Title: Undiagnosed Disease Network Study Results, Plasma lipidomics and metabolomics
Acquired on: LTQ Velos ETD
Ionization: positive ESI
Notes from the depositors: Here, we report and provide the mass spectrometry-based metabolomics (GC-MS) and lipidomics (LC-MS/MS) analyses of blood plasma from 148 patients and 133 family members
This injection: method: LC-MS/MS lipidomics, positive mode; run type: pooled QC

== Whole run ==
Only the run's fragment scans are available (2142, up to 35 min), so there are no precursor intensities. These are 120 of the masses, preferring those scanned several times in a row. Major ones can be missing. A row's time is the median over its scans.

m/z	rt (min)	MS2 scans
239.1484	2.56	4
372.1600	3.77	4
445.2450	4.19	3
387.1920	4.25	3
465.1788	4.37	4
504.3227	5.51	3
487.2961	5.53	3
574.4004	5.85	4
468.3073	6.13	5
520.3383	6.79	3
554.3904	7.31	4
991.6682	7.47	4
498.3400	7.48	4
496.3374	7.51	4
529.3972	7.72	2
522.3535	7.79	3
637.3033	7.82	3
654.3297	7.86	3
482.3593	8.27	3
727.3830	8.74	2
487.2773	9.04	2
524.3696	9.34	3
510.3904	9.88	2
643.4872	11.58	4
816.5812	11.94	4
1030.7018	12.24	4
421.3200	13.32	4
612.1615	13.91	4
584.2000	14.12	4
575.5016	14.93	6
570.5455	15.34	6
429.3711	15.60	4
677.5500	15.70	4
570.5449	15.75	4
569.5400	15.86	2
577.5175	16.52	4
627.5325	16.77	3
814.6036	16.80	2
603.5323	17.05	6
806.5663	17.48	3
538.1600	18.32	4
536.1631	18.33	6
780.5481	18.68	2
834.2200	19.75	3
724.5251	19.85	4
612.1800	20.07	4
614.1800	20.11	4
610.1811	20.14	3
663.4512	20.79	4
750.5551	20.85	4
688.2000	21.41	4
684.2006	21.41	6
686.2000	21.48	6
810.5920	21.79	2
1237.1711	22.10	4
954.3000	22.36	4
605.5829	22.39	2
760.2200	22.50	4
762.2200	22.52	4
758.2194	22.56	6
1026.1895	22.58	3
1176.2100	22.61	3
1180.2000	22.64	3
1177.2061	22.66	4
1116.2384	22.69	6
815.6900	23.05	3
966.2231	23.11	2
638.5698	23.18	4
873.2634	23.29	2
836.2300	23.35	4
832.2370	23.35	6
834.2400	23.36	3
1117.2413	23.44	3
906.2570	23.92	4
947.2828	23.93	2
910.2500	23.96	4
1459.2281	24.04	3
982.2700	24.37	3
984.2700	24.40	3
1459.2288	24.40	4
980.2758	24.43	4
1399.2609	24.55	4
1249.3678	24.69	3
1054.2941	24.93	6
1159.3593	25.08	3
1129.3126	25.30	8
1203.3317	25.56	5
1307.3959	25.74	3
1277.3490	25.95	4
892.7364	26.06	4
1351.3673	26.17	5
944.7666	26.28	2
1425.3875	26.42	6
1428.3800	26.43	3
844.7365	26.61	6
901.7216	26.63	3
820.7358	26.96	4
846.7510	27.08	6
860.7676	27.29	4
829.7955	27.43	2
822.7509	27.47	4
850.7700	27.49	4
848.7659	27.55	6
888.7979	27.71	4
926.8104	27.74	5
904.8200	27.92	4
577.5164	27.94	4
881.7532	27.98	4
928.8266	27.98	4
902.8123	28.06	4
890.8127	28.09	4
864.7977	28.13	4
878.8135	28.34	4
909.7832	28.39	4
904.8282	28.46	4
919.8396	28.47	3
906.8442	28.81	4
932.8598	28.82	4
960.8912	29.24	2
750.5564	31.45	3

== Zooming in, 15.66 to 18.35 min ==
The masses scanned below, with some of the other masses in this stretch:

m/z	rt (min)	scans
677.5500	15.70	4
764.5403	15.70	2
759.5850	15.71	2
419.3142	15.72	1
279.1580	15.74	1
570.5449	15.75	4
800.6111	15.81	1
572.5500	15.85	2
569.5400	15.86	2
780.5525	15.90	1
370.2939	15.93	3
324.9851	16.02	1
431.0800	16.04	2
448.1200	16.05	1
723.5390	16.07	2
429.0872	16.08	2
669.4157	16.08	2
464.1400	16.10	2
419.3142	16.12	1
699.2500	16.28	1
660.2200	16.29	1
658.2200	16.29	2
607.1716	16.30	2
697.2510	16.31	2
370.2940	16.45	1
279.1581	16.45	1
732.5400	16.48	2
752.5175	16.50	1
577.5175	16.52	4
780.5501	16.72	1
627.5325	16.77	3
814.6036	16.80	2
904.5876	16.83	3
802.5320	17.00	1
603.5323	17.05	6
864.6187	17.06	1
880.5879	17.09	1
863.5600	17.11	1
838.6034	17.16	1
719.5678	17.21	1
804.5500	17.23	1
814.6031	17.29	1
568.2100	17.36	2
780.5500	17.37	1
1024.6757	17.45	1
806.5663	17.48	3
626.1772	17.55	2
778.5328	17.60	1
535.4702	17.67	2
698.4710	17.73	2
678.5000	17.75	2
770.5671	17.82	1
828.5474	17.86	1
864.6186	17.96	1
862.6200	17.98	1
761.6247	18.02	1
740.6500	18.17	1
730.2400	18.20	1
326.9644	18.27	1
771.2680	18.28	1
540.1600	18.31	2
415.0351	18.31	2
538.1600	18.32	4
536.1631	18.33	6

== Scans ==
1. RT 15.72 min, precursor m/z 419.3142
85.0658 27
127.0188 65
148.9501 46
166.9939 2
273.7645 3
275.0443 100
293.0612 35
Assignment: The ion is C26H43O4+. A better scan would help confirm this. Some main peaks are unassigned, so the spectrum may be mixed.

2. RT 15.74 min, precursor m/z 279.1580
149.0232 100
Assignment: Likely formula C16H22O4 ([M+H]+, ion C16H23O4+). Confidence 0.79. Likely class: Benzene and substituted derivatives.
Peak formulas, by exact mass: 149.0232 C8H5O3+ loss of C8H18O
Structure candidates for C16H22O4 [M+H]+, most likely first: Dibutyl phthalate, CCCCOC(=O)c1ccccc1C(=O)OCCCC, p=27%; Diisobutyl phthalate, CC(C)COC(=O)c1ccccc1C(=O)OCC(C)C, p=6%; Octyl hydrogen phthalate, CCCCCCCCOC(=O)c1ccccc1C(=O)O, p=5%; not listed, p=62%

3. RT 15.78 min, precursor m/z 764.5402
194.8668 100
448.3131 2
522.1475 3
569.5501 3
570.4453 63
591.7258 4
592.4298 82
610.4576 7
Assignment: Ion formula probably C40H79NO10P+. A better scan would help confirm this. Confidence 0.73.
Peak formulas, by exact mass: 570.4453 C29H65NO7P+ loss of C11H14O3; 592.4298 C31H63NO7P+ loss of C9H16O3

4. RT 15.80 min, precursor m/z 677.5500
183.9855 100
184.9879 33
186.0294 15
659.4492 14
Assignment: Likely inorganic or metal-containing ion. A better scan would help confirm this. Confidence 0.78.

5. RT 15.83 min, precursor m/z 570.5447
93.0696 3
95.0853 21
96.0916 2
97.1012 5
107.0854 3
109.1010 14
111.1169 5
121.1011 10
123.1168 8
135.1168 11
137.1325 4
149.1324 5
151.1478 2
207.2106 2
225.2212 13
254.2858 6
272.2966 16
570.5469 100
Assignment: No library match. Formula: undetermined. By mass alone: 151.1478 C11H19+, 149.1324 C11H17+, 137.1325 C10H17+, 135.1168 C10H15+, 123.1168 C9H15+, 121.1011 C9H13+, 111.1169 C8H15+, 109.1010 C8H13+, 107.0854 C8H11+, 97.1012 C7H13+, 95.0853 C7H11+, 93.0696 C7H9+.

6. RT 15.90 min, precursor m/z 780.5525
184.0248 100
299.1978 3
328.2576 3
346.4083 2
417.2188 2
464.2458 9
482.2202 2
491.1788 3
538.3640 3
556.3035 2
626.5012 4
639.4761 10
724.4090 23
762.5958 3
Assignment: Tentatively the lipid PC 36:5 (C44H78NO8P, [M+H]+). Another ion of the same compound would help confirm this. Confidence 0.64.
Peak formulas, by exact mass: 184.0248 C7H6NO5+; 639.4761 C37H68O6P+ loss of C7H11NO2

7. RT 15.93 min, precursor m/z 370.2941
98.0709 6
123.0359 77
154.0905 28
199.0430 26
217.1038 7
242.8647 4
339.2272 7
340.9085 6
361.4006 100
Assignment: Ion formula probably C21H40NO4+. A better scan would help confirm this. Some main peaks are unassigned, so the spectrum may be mixed.

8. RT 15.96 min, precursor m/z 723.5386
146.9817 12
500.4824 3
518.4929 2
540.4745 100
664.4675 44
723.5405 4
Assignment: Tentatively the lipid SM 34:2;O2 (C39H77N2O6P, [M+Na]+). Confidence 0.55.
Peak formulas, by exact mass: 146.9817 C2H5NaO4P+; 664.4675 C36H68NNaO6P+ loss of C3H9N; 723.5405 C39H77N2NaO6P+ (precursor)

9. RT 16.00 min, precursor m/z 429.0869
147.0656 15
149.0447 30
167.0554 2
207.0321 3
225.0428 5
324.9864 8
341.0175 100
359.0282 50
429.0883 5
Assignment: Likely siloxane background ion. Confidence 0.95.

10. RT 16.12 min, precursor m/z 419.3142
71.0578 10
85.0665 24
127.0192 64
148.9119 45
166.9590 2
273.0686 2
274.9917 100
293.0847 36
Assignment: The ion is C26H43O4+. A better scan would help confirm this. Some main peaks are unassigned, so the spectrum may be mixed.

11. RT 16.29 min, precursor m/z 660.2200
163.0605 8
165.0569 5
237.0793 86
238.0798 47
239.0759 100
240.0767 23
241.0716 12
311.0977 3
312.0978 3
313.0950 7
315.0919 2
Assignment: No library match. Tentative formulas, best first: C30H39NNaO14+, score 0.11.

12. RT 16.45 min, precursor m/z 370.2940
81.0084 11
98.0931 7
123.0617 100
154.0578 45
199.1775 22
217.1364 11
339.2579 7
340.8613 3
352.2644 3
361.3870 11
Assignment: Ion formula probably C21H40NO4+. A better scan would help confirm this. Some main peaks are unassigned, so the spectrum may be mixed.

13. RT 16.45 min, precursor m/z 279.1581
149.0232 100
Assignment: Likely formula C16H22O4 ([M+H]+, ion C16H23O4+). Confidence 0.80. Likely class: Benzene and substituted derivatives.
Peak formulas, by exact mass: 149.0232 C8H5O3+ loss of C8H18O
Structure candidates for C16H22O4 [M+H]+, most likely first: Dibutyl phthalate, CCCCOC(=O)c1ccccc1C(=O)OCCCC, p=27%; Diisobutyl phthalate, CC(C)COC(=O)c1ccccc1C(=O)OCC(C)C, p=8%; Octyl hydrogen phthalate, CCCCCCCCOC(=O)c1ccccc1C(=O)O, p=7%; not listed, p=58%

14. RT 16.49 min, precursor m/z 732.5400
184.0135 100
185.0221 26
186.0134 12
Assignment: Ion formula probably C40H77NO8P+. The selected precursor is its M+2 isotope peak. Confidence 0.51.

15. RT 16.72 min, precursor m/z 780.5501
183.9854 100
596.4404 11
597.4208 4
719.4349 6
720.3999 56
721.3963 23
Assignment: Ion formula probably C44H79NO8P+. A better scan would help confirm this. Some main peaks are unassigned, so the spectrum may be mixed.

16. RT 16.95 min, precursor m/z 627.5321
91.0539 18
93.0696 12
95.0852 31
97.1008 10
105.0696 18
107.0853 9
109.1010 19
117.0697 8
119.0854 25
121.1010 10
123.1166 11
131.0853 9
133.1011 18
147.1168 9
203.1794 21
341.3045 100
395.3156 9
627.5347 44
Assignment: Ion formula probably C41H71O4+.
Peak formulas, by exact mass: 91.0539 C7H7+; 93.0696 C7H9+; 95.0852 C7H11+; 97.1008 C7H13+; 105.0696 C8H9+; 107.0853 C8H11+; 109.1010 C8H13+; 117.0697 C9H9+; 119.0854 C9H11+; 121.1010 C9H13+; 123.1166 C9H15+; 131.0853 C10H11+; 133.1011 C10H13+; 147.1168 C11H15+; 203.1794 C15H23+; 341.3045 C21H41O3+; 395.3156 C24H43O4+; 627.5347 C41H71O4+ (precursor)

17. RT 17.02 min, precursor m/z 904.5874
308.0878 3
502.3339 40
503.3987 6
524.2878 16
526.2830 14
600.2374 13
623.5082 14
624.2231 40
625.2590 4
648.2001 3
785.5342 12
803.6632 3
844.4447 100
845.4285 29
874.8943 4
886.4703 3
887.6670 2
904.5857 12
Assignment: Ion formula probably C47H87NO13P+. Some main peaks are unassigned, so the spectrum may be mixed.

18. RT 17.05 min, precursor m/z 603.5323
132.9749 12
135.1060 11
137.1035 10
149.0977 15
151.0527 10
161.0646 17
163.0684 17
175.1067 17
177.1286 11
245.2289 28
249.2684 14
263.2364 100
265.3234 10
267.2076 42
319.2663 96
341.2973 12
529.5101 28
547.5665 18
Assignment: Ion formula probably C39H71O4+.

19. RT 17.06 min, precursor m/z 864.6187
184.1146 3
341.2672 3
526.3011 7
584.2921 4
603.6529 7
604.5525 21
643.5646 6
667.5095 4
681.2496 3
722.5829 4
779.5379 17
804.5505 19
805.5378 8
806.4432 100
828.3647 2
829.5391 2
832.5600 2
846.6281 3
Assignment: Ion formula probably C46H90NO11S+. A better scan would help confirm this. Some main peaks are unassigned, so the spectrum may be mixed.

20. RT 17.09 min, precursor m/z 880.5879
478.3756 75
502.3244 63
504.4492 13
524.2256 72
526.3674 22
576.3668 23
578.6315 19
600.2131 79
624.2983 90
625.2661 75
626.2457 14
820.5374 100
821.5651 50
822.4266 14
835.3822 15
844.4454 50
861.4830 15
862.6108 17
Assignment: Ion formula probably C45H87NO13P+. A better scan would help confirm this.

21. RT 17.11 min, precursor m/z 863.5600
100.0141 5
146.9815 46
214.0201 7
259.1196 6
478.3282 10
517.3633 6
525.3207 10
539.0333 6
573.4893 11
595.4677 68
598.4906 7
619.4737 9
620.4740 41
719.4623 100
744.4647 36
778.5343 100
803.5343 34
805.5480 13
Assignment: Ion formula probably C45H84O13P+. A better scan would help confirm this. Confidence 0.73.
Peak formulas, by exact mass: 478.3282 C28H46O6+•; 517.3633 C28H54O6P+; 525.3207 C25H50O9P+; 573.4893 C37H65O4+; 595.4677 C32H68O7P+; 619.4737 C34H67O9+

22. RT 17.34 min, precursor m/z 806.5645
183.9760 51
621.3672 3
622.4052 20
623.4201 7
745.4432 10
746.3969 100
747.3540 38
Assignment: Ion formula probably C46H81NO8P+. A better scan would help confirm this. Some main peaks are unassigned, so the spectrum may be mixed.

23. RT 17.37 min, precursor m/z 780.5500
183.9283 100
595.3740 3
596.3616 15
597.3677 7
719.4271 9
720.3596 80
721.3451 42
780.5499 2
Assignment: Ion formula probably C44H79NO8P+. Some main peaks are unassigned, so the spectrum may be mixed.

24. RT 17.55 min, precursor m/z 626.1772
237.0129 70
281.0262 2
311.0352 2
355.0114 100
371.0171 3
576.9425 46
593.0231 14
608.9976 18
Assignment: Likely siloxane background ion. A better scan would help confirm this. Confidence 0.93.

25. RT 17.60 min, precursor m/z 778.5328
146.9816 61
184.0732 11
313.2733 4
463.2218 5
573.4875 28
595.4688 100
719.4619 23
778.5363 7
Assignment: Ion formula probably C42H78NNaO8P+. Confidence 0.51. Likely class: Glycerophospholipids.
Peak formulas, by exact mass: 146.9816 C2H5NaO4P+; 463.2218 C23H37NaO6P+; 719.4619 C39H69NaO8P+ loss of C3H9N; 778.5363 C42H78NNaO8P+ (precursor)

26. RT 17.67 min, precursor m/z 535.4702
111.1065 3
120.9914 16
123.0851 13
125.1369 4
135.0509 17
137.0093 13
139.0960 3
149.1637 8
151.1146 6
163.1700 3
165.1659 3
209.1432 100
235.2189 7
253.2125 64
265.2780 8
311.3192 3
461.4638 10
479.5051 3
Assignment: The ion is C34H63O4+. A better scan would help confirm this. Some main peaks are unassigned, so the spectrum may be mixed.

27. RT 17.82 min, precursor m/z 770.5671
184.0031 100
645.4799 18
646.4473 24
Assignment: Ion formula probably C43H81NO8P+. Confidence 0.73. Likely class: Glycerophospholipids.

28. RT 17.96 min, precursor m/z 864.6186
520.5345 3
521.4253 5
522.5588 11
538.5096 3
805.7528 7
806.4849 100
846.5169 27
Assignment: Ion formula probably C46H88NO13+. The selected precursor is its M+2 isotope peak.

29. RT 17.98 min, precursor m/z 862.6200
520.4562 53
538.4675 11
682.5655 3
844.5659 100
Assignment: The ion is C46H88NO13+. A better scan would help confirm this. Some main peaks are unassigned, so the spectrum may be mixed.

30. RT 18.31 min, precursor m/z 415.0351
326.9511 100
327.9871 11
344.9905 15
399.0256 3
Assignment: Likely inorganic or metal-containing ion. A better scan would help confirm this. Confidence 0.78.

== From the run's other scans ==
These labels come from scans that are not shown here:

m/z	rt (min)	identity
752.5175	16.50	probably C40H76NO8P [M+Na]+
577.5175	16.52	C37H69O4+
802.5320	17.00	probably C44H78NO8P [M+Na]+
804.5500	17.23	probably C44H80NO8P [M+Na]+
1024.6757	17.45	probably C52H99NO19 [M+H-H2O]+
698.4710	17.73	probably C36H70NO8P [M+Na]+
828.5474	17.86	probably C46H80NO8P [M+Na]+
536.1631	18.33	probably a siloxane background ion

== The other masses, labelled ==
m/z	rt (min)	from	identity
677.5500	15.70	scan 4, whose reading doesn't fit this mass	no label
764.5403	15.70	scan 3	tentatively C40H79NO10P+
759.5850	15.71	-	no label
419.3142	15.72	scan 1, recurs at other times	probably C26H43O4+ (the spectrum may be mixed) (perhaps background, or a peak's tail)
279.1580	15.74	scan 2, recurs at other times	probably C16H22O4 [M+H]+ (perhaps background, or a peak's tail)
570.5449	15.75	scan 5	no label
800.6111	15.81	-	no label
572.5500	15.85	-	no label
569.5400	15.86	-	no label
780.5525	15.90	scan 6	tentatively PC 36:5, C44H78NO8P [M+H]+
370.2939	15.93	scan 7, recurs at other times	tentatively C21H40NO4+ (the spectrum may be mixed) (perhaps background, or a peak's tail)
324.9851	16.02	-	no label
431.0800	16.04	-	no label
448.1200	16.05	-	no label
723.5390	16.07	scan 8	tentatively SM 34:2;O2, C39H77N2O6P [M+Na]+
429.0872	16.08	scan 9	probably a siloxane background ion
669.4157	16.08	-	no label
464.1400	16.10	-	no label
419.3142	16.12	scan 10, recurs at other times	probably C26H43O4+ (the spectrum may be mixed) (perhaps background, or a peak's tail)
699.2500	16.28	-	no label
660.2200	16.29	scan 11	no label
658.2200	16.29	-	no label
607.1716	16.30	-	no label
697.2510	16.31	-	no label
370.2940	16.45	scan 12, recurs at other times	tentatively C21H40NO4+ (the spectrum may be mixed) (perhaps background, or a peak's tail)
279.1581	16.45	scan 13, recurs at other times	probably C16H22O4 [M+H]+ (perhaps background, or a peak's tail)
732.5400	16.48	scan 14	perhaps an isotope peak of C40H77NO8P+
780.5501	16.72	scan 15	tentatively C44H79NO8P+ (the spectrum may be mixed)
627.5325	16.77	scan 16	tentatively C41H71O4+
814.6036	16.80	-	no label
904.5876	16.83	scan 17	tentatively C47H87NO13P+ (the spectrum may be mixed)
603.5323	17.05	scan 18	tentatively C39H71O4+
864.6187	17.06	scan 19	tentatively C46H90NO11S+ (the spectrum may be mixed)
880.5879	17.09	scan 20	tentatively C45H87NO13P+
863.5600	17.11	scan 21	tentatively C45H84O13P+
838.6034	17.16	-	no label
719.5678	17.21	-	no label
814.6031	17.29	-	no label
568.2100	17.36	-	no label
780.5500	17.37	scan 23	tentatively C44H79NO8P+ (the spectrum may be mixed)
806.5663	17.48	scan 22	tentatively C46H81NO8P+ (the spectrum may be mixed)
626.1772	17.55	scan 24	probably a siloxane background ion
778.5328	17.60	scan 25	tentatively C42H78NNaO8P+
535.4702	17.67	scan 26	probably C34H63O4+ (the spectrum may be mixed)
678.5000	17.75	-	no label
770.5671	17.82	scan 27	tentatively C43H81NO8P+
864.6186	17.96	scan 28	perhaps an isotope peak of C46H88NO13+
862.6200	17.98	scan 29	probably C46H88NO13+ (the spectrum may be mixed)
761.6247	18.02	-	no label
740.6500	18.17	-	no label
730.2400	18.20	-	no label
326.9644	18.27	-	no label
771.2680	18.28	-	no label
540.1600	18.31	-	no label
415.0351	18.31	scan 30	probably an inorganic or metal-containing ion
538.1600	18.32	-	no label